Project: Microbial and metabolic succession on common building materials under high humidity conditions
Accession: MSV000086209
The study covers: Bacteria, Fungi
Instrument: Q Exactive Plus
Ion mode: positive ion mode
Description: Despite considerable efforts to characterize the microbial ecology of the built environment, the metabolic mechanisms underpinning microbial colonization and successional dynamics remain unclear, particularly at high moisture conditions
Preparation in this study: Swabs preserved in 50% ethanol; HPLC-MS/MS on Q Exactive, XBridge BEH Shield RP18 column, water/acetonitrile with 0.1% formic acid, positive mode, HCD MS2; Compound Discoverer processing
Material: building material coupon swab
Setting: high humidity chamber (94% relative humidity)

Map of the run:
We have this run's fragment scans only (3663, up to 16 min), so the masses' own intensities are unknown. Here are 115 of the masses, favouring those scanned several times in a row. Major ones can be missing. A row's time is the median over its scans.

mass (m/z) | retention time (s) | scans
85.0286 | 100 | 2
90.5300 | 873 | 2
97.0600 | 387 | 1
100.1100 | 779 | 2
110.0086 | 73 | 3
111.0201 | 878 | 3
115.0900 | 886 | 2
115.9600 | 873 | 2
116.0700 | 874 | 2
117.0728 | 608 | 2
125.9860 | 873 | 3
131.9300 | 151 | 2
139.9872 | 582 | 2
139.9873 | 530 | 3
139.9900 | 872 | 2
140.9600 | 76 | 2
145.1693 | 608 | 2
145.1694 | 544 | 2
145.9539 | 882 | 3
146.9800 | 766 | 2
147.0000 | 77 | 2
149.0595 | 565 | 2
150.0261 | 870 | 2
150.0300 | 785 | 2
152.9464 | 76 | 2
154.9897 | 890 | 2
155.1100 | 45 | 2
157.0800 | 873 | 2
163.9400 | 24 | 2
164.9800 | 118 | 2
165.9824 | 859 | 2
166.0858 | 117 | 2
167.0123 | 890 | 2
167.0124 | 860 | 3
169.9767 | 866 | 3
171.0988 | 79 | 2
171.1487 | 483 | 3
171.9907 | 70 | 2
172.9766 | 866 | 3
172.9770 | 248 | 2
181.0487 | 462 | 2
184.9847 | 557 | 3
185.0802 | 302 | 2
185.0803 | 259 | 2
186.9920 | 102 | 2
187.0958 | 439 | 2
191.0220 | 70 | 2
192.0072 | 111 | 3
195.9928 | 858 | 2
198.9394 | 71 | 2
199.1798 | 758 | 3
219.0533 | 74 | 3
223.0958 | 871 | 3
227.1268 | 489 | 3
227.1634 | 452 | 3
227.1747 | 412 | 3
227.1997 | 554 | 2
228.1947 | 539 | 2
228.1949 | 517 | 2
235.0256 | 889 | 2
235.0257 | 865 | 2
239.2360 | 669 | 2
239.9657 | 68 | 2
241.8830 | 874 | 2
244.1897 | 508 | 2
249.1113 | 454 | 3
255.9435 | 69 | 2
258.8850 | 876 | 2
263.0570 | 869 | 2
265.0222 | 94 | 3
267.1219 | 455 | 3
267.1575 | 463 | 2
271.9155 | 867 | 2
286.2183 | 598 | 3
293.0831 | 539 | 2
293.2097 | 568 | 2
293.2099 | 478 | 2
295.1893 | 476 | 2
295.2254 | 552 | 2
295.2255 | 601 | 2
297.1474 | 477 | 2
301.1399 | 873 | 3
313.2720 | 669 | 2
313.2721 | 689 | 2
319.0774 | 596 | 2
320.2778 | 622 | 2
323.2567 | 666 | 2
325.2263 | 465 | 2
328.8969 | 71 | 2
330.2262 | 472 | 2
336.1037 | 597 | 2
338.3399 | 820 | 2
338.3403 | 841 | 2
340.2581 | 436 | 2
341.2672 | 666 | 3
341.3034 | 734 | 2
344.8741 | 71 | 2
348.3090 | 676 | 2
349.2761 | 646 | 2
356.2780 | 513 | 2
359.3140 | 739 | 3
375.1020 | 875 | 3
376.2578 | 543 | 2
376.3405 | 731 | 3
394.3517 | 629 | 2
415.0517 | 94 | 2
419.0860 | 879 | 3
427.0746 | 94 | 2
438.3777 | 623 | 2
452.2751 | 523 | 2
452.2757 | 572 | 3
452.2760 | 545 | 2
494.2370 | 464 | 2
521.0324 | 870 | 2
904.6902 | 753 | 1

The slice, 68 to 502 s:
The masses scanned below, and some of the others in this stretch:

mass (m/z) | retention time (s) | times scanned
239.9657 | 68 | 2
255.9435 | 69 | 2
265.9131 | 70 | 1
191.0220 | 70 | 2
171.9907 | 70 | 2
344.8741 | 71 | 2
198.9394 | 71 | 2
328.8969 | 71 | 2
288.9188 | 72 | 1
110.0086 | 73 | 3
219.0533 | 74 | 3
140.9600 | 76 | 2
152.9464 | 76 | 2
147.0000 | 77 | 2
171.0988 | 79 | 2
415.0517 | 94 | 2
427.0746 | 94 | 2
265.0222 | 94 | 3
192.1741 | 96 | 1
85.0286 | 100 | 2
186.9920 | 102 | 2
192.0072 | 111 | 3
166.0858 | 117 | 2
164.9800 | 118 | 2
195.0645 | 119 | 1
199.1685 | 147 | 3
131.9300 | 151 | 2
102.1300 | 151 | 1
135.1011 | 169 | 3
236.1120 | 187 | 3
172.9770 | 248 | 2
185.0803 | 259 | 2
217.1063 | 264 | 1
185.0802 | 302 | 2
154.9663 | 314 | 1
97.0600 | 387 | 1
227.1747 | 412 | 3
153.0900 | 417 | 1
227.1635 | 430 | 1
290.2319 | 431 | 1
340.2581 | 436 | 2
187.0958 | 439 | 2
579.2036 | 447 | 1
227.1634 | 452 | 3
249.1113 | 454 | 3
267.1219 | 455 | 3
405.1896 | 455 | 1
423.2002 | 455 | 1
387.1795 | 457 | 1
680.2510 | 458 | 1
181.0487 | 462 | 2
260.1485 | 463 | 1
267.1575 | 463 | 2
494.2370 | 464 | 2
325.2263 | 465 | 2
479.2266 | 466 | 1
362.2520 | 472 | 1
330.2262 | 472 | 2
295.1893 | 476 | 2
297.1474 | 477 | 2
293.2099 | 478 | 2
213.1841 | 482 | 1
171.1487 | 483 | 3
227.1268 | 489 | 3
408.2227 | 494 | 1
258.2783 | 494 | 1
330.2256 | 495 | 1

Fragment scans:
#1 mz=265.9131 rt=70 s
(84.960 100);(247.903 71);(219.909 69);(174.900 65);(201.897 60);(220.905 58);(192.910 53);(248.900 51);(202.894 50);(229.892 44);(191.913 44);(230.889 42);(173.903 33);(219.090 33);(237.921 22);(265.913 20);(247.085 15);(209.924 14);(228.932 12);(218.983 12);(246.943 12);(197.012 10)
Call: Reads as inorganic or metal-containing ion. (p = 0.80)

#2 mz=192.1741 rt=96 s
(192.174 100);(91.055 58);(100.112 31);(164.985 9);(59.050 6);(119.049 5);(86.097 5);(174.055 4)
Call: Ion formula probably C13H22N+. This spectrum alone may not be enough to confirm it. (p = 0.84).
Annotated peaks: 86.097 C5H12N+ | 91.055 C7H7+ | 100.112 C6H14N+ (C7H8 lost) | 192.174 C13H22N+ precursor

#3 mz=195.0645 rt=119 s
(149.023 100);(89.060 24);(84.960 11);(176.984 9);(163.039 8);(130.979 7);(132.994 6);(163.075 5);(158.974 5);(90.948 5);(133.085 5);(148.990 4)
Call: Ion C10H11O4+, likely [M+H]+ of C10H10O4; structure open. (p = 0.87).
Chance of each structure for C10H10O4 [M+H]+: ethyl 3-(2-formylfuran-3-yl)prop-2-enoate, CCOC(=O)C=Cc1ccoc1C=O (6%) | Monoethyl phthalate, CCOC(=O)c1ccccc1C(=O)O (5%) | something else (89%)
Annotated peaks: 149.023 C8H5O3+ (C2H6O lost) | 163.039 C9H7O3+ (CH4O lost)

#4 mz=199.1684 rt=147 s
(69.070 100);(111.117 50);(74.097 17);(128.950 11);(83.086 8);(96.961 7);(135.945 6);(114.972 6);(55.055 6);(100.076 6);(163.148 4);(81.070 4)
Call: Ion C12H23O2+, likely [M+H]+ of C12H22O2; structure open. (p = 0.90).
Annotated peaks: 55.055 C4H7+ | 69.070 C5H9+ | 81.070 C6H9+ | 83.086 C6H11+ | 111.117 C8H15+ (C4H8O2 lost) | 163.148 C12H19+ (2 H2O lost)

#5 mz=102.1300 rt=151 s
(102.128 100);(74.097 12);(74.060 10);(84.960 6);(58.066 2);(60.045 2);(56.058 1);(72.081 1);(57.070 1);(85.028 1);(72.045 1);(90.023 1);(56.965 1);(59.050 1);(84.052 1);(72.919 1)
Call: Ion C6H16N+, likely [M+H]+ of C6H15N; structure open.

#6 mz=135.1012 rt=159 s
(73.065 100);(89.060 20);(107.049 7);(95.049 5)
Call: Composition C6H15O3+; not identified further. (p = 1.00). Class: Organooxygen compounds.
Annotated peaks: 73.065 C4H9O+ (C2H6O2 lost) | 89.060 C4H9O2+ (C2H6O lost)

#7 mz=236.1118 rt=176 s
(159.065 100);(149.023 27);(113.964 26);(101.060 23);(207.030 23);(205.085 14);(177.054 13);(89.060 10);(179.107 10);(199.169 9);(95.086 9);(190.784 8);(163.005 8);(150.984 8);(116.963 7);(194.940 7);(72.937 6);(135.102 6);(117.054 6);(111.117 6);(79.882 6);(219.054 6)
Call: Ion C9H18NO6+, likely [M+NH4]+ of C9H14O6; structure open. (p = 0.94).
Chance of each structure for C9H14O6 [M+NH4]+: triacetin, CC(=O)OCC(COC(C)=O)OC(C)=O (17%) | 1,1-diacetyloxypropan-2-yl acetate, CC(=O)OC(C)C(OC(C)=O)OC(C)=O (17%) | something else (66%)
Annotated peaks: 89.060 C4H9O2+ | 95.086 C7H11+ | 101.060 C5H9O2+ | 111.117 C8H15+ | 117.054 C5H9O3+ | 135.102 C6H15O3+ | 159.065 C7H11O4+ (C2H7NO2 lost)

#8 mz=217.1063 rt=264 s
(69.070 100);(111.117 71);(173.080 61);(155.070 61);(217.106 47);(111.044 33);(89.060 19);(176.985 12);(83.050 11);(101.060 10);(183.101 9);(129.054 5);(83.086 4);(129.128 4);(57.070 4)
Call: Ion C10H17O5+, likely [M+H]+ of C10H16O5; structure open. (p = 0.88).
Annotated peaks: 57.070 C4H9+ | 69.070 C5H9+ | 83.050 C5H7O+ | 83.086 C6H11+ | 89.060 C4H9O2+ | 101.060 C5H9O2+ | 111.044 C6H7O2+ | 111.117 C8H15+ | 129.054 C6H9O3+ (C4H8O2 lost) | 129.128 C8H17O+ (C2O4 lost) | 155.070 C8H11O3+ (C2H6O2 lost) | 173.080 C8H13O4+ (C2H4O lost) | 217.106 C10H17O5+ precursor

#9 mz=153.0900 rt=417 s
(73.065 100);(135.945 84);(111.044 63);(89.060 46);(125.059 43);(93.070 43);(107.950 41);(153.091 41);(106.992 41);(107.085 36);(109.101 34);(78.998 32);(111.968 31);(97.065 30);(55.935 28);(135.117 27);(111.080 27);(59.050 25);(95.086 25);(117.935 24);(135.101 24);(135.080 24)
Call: Ion C9H13O2+, likely [M+H]+ of C9H12O2; structure open. (p = 0.73).
Annotated peaks: 59.050 C3H7O+ (C6H6O lost) | 73.065 C4H9O+ (C5H4O lost) | 93.070 C7H9+ (C2H4O2 lost) | 95.086 C7H11+ (C2H2O2 lost) | 97.065 C6H9O+ (C3H4O lost) | 107.085 C8H11+ (CH2O2 lost) | 109.101 C8H13+ (CO2 lost) | 111.044 C6H7O2+ (C3H6 lost) | 111.080 C7H11O+ (C2H2O lost) | 125.059 C7H9O2+ (C2H4 lost) | 135.080 C9H11O+ (H2O lost) | 153.091 C9H13O2+ precursor

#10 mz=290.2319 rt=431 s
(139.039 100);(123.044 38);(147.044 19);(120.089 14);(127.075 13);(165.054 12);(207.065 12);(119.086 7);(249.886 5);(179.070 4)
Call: No confident formula. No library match.

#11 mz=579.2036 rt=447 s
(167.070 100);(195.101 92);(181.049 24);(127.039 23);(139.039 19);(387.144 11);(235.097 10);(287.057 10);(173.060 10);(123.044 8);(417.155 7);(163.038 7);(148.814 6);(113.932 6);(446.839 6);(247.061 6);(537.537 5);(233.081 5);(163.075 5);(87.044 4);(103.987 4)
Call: Low-mass fragments fit 139.039 C7H7O3+, 127.039 C6H7O3+, 123.044 C7H7O2+. Candidate ion formulas, none certain: C28H35O13+ 0.50. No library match.

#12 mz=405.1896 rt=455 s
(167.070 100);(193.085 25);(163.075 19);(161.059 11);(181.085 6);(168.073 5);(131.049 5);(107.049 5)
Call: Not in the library, but it fragments like Hexahydrocurcumin (COc1cc(CCC(=O)CC(O)CCc2ccc(O)c(OC)c2)ccc1O) offset by +30.0106 = +CH2O. Formula C22H28O7, [M+H]+. The scaffold is a hypothesis.
Annotated peaks: 131.049 C9H7O+ | 161.059 C10H9O2+ | 163.075 C10H11O2+ | 167.070 C9H11O3+ | 193.085 C11H13O3+

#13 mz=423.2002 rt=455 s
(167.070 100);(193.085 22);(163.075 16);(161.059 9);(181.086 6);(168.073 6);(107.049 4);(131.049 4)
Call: Tentatively 5,5'-Dimethoxysecoisolariciresinol, COc1cc(CC(CO)C(CO)Cc2cc(OC)c(O)c(OC)c2)cc(OC)c1O (C22H30O8, [M+H]+). (p = 0.56). Class: Dibenzylbutane lignans.
Chance of each structure for C22H30O8 [M+H]+: 5,5'-Dimethoxysecoisolariciresinol, COc1cc(CC(CO)C(CO)Cc2cc(OC)c(O)c(OC)c2)cc(OC)c1O (56%) | COc1cc(CC(O)C(O)CC(O)CCc2cc(OC)c(O)c(OC)c2)ccc1O (4%) | something else (40%)
Annotated peaks: 107.049 C7H7O+ | 131.049 C9H7O+ | 161.059 C10H9O2+ | 163.075 C10H11O2+ | 167.070 C9H11O3+ | 181.086 C10H13O3+ | 193.085 C11H13O3+

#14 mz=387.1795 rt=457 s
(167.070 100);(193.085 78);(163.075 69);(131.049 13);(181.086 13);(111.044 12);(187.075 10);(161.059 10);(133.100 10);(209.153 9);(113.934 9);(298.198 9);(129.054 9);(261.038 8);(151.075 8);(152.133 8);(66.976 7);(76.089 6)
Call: Appears at about the same time as scan 13, and together they fit one molecule, C22H30O8, as [M+H]+ there and [M+H-2H2O]+ here. The ion is then C22H27O6+.
Annotated peaks: 111.044 C6H7O2+ | 129.054 C6H9O3+ | 131.049 C9H7O+ | 133.100 C10H13+ | 151.075 C9H11O2+ | 161.059 C10H9O2+ | 163.075 C10H11O2+ | 167.070 C9H11O3+ | 181.086 C10H13O3+ | 187.075 C12H11O2+ | 193.085 C11H13O3+ | 209.153 C13H21O2+

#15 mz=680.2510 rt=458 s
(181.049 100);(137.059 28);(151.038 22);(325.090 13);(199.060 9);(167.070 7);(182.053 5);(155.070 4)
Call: Ion C32H42NO15+, likely [M+NH4]+ of C32H38O15; structure open. (p = 0.98).
Annotated peaks: 137.059 C8H9O2+ | 151.038 C8H7O3+ | 155.070 C8H11O3+ | 167.070 C9H11O3+ | 181.049 C9H9O4+ | 199.060 C9H11O5+ | 325.090 C15H17O8+

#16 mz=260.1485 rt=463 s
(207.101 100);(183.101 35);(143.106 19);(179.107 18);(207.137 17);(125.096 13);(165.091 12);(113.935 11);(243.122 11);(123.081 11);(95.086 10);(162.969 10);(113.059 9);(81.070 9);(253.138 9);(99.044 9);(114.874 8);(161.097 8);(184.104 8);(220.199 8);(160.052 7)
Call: Ion C12H22NO5+, likely [M+NH4]+ of C12H18O5; structure open. (p = 0.91).
Annotated peaks: 81.070 C6H9+ | 95.086 C7H11+ | 99.044 C5H7O2+ | 113.059 C6H9O2+ | 123.081 C8H11O+ | 125.096 C8H13O+ | 143.106 C8H15O2+ | 165.091 C10H13O2+ | 179.107 C11H15O2+ | 183.101 C10H15O3+ (C2H7NO2 lost) | 207.101 C12H15O3+ (2 H2O + NH3 lost) | 243.122 C12H19O5+ (NH3 lost)

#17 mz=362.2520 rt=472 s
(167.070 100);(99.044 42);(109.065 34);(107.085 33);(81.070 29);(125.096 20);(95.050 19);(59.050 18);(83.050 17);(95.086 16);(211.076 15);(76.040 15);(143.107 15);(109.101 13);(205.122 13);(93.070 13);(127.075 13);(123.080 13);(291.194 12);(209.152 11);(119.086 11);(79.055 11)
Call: Ion C18H36NO6+, likely [M+NH4]+ of C18H32O6; structure open. (p = 0.94).
Annotated peaks: 59.050 C3H7O+ | 79.055 C6H7+ | 81.070 C6H9+ | 83.050 C5H7O+ | 93.070 C7H9+ | 95.050 C6H7O+ | 95.086 C7H11+ | 99.044 C5H7O2+ | 107.085 C8H11+ | 109.065 C7H9O+ | 109.101 C8H13+ | 119.086 C9H11+ | 123.080 C8H11O+ | 125.096 C8H13O+ | 127.075 C7H11O2+ | 143.107 C8H15O2+ | 167.070 C9H11O3+ | 291.194 C18H27O3+

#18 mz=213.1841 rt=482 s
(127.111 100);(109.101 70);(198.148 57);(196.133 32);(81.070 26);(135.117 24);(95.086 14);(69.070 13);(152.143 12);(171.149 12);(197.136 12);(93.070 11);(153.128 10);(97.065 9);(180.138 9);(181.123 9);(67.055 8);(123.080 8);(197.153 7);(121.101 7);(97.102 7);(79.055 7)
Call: Ion C13H25O2+, likely [M+H]+ of C13H24O2; structure open. (p = 0.92).
Annotated peaks: 67.055 C5H7+ | 69.070 C5H9+ | 79.055 C6H7+ | 81.070 C6H9+ | 93.070 C7H9+ | 95.086 C7H11+ | 97.065 C6H9O+ | 97.102 C7H13+ | 109.101 C8H13+ | 127.111 C8H15O+ (C5H10O lost) | 135.117 C10H15+ | 153.128 C10H17O+ (C3H8O lost) | 197.153 C12H21O2+ (CH4 lost)

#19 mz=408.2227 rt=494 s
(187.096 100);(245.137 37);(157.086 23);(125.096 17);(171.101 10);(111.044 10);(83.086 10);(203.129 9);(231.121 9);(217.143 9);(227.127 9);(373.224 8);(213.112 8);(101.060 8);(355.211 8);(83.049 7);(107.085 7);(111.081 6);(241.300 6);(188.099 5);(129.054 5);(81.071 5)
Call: Ion C18H34NO9+, likely [M+NH4]+ of C18H30O9; structure open. (p = 0.93). Class: Carboxylic acids and derivatives.
Annotated peaks: 81.071 C6H9+ | 83.049 C5H7O+ | 83.086 C6H11+ | 101.060 C5H9O2+ | 107.085 C8H11+ | 111.044 C6H7O2+ | 111.081 C7H11O+ | 125.096 C8H13O+ | 129.054 C6H9O3+ | 157.086 C8H13O3+ | 171.101 C9H15O3+ | 187.096 C9H15O4+ | 213.112 C11H17O4+ | 217.143 C11H21O4+ | 227.127 C12H19O4+ | 245.137 C12H21O5+

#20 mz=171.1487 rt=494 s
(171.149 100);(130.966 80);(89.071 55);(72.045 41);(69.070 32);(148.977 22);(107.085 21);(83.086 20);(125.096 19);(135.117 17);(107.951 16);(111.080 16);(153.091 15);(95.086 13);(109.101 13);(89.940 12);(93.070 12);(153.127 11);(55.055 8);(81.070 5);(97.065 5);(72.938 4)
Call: Composition C9H19N2O+; not identified further. (p = 0.96).
Annotated peaks: 55.055 C4H7+ | 69.070 C5H9+ | 72.045 C3H6NO+ (C6H13N lost) | 81.070 C6H9+ (C3H10N2O lost) | 83.086 C6H11+ (C3H8N2O lost) | 89.071 C3H9N2O+ (C6H10 lost) | 93.070 C7H9+ | 95.086 C7H11+ (C2H8N2O lost) | 97.065 C6H9O+ (C3H10N2 lost) | 107.085 C8H11+ | 109.101 C8H13+ (CH6N2O lost) | 111.080 C7H11O+ (C2H8N2 lost) | 125.096 C8H13O+ (CH6N2 lost) | 171.149 C9H19N2O+ precursor

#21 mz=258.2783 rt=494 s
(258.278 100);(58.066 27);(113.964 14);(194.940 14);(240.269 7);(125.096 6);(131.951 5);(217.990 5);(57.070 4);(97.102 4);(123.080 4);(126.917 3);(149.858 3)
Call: Composition C16H36NO+; not identified further.

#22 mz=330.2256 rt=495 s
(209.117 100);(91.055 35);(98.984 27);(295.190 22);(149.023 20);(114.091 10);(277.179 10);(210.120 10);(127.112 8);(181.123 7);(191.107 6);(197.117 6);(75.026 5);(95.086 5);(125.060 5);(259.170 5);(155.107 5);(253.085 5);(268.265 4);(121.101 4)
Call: Ion C17H32NO5+, likely [M+NH4]+ of C17H28O5; structure open. Much of the strong signal is not assigned to this ion.

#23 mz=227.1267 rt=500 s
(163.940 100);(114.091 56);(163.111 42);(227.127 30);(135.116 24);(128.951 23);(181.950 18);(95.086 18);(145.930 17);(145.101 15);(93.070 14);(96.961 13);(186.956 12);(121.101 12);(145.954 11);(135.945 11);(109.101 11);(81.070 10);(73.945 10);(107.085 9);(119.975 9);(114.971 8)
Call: Ion formula probably C12H19O4+. May be an in-source fragment. Much of the strong signal is not assigned to this ion.

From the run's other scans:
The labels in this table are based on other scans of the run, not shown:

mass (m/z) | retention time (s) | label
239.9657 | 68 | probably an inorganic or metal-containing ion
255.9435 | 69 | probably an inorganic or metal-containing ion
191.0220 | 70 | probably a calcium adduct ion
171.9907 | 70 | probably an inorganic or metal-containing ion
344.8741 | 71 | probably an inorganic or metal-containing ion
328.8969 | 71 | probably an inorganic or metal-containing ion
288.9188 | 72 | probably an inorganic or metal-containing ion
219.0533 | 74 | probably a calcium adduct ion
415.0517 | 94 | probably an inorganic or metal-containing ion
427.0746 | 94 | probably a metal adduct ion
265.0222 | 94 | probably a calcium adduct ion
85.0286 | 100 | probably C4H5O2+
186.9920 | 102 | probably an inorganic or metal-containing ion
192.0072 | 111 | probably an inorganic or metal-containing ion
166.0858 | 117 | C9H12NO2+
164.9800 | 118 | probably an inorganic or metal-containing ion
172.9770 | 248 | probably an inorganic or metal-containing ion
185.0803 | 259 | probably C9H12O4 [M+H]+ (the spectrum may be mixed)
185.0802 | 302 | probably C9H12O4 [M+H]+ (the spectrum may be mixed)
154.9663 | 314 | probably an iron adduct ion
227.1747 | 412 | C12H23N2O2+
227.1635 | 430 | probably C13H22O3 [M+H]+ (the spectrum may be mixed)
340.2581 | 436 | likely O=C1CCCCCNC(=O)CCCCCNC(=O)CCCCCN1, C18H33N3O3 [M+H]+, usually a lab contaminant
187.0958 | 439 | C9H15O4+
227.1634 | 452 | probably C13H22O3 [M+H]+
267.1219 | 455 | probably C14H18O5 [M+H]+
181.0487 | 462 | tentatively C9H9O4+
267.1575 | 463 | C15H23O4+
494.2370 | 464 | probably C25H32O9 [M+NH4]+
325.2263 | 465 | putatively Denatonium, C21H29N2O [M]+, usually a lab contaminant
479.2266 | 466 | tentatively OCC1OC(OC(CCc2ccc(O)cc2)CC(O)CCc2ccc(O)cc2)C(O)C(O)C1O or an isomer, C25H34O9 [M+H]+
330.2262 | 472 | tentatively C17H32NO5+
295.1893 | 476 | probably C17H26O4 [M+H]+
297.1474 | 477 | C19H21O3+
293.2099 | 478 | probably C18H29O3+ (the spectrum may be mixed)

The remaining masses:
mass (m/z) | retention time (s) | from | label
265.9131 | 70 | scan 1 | probably an inorganic or metal-containing ion
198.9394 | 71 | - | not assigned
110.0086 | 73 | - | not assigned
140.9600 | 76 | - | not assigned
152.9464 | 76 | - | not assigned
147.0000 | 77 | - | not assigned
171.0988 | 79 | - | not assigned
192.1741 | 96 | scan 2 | tentatively C13H22N+
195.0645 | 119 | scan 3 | probably C10H10O4 [M+H]+
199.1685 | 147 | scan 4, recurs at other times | probably C12H22O2 [M+H]+ (perhaps background, or a peak's tail)
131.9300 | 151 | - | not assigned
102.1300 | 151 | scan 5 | probably C6H15N [M+H]+
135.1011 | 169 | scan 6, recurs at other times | C6H15O3+ (perhaps background, or a peak's tail)
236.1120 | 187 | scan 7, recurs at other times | probably C9H14O6 [M+NH4]+ (perhaps background, or a peak's tail)
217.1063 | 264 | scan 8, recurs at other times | probably C10H16O5 [M+H]+ (perhaps background, or a peak's tail)
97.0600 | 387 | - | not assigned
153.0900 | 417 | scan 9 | probably C9H12O2 [M+H]+
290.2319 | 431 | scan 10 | not assigned
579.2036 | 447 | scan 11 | not assigned
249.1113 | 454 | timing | probably [M+H-H2O]+ of the molecule that gives 267.1219 (C14H18O5)
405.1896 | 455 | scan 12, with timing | probably [M+H-H2O]+ of the molecule that gives 423.2002 (tentatively 5,5'-Dimethoxysecoisolariciresinol)
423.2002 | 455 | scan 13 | tentatively 5,5'-Dimethoxysecoisolariciresinol, C22H30O8 [M+H]+
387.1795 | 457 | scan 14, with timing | probably [M+H-2H2O]+ of the molecule that gives 423.2002 (tentatively 5,5'-Dimethoxysecoisolariciresinol)
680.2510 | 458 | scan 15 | probably C32H38O15 [M+NH4]+
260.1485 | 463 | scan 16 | probably C12H18O5 [M+NH4]+
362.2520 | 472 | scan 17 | probably C18H32O6 [M+NH4]+
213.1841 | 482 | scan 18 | probably C13H24O2 [M+H]+
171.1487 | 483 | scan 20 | C9H19N2O+
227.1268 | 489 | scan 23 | tentatively C12H19O4+ (the spectrum may be mixed)
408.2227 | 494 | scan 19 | probably C18H30O9 [M+NH4]+
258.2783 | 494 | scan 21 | probably C16H36NO+
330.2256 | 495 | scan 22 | probably C17H28O5 [M+NH4]+ (the spectrum may be mixed)

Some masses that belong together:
- At 455 s, 2 masses probably come from one molecule, C14H18O5: 267.1219 [M+H]+ and 249.1113 [M+H-H2O]+.
- At 455 s, 3 masses probably come from one molecule, tentatively 5,5'-Dimethoxysecoisolariciresinol (C22H30O8): 423.2002 [M+H]+, 405.1896 [M+H-H2O]+ and 387.1795 [M+H-2H2O]+.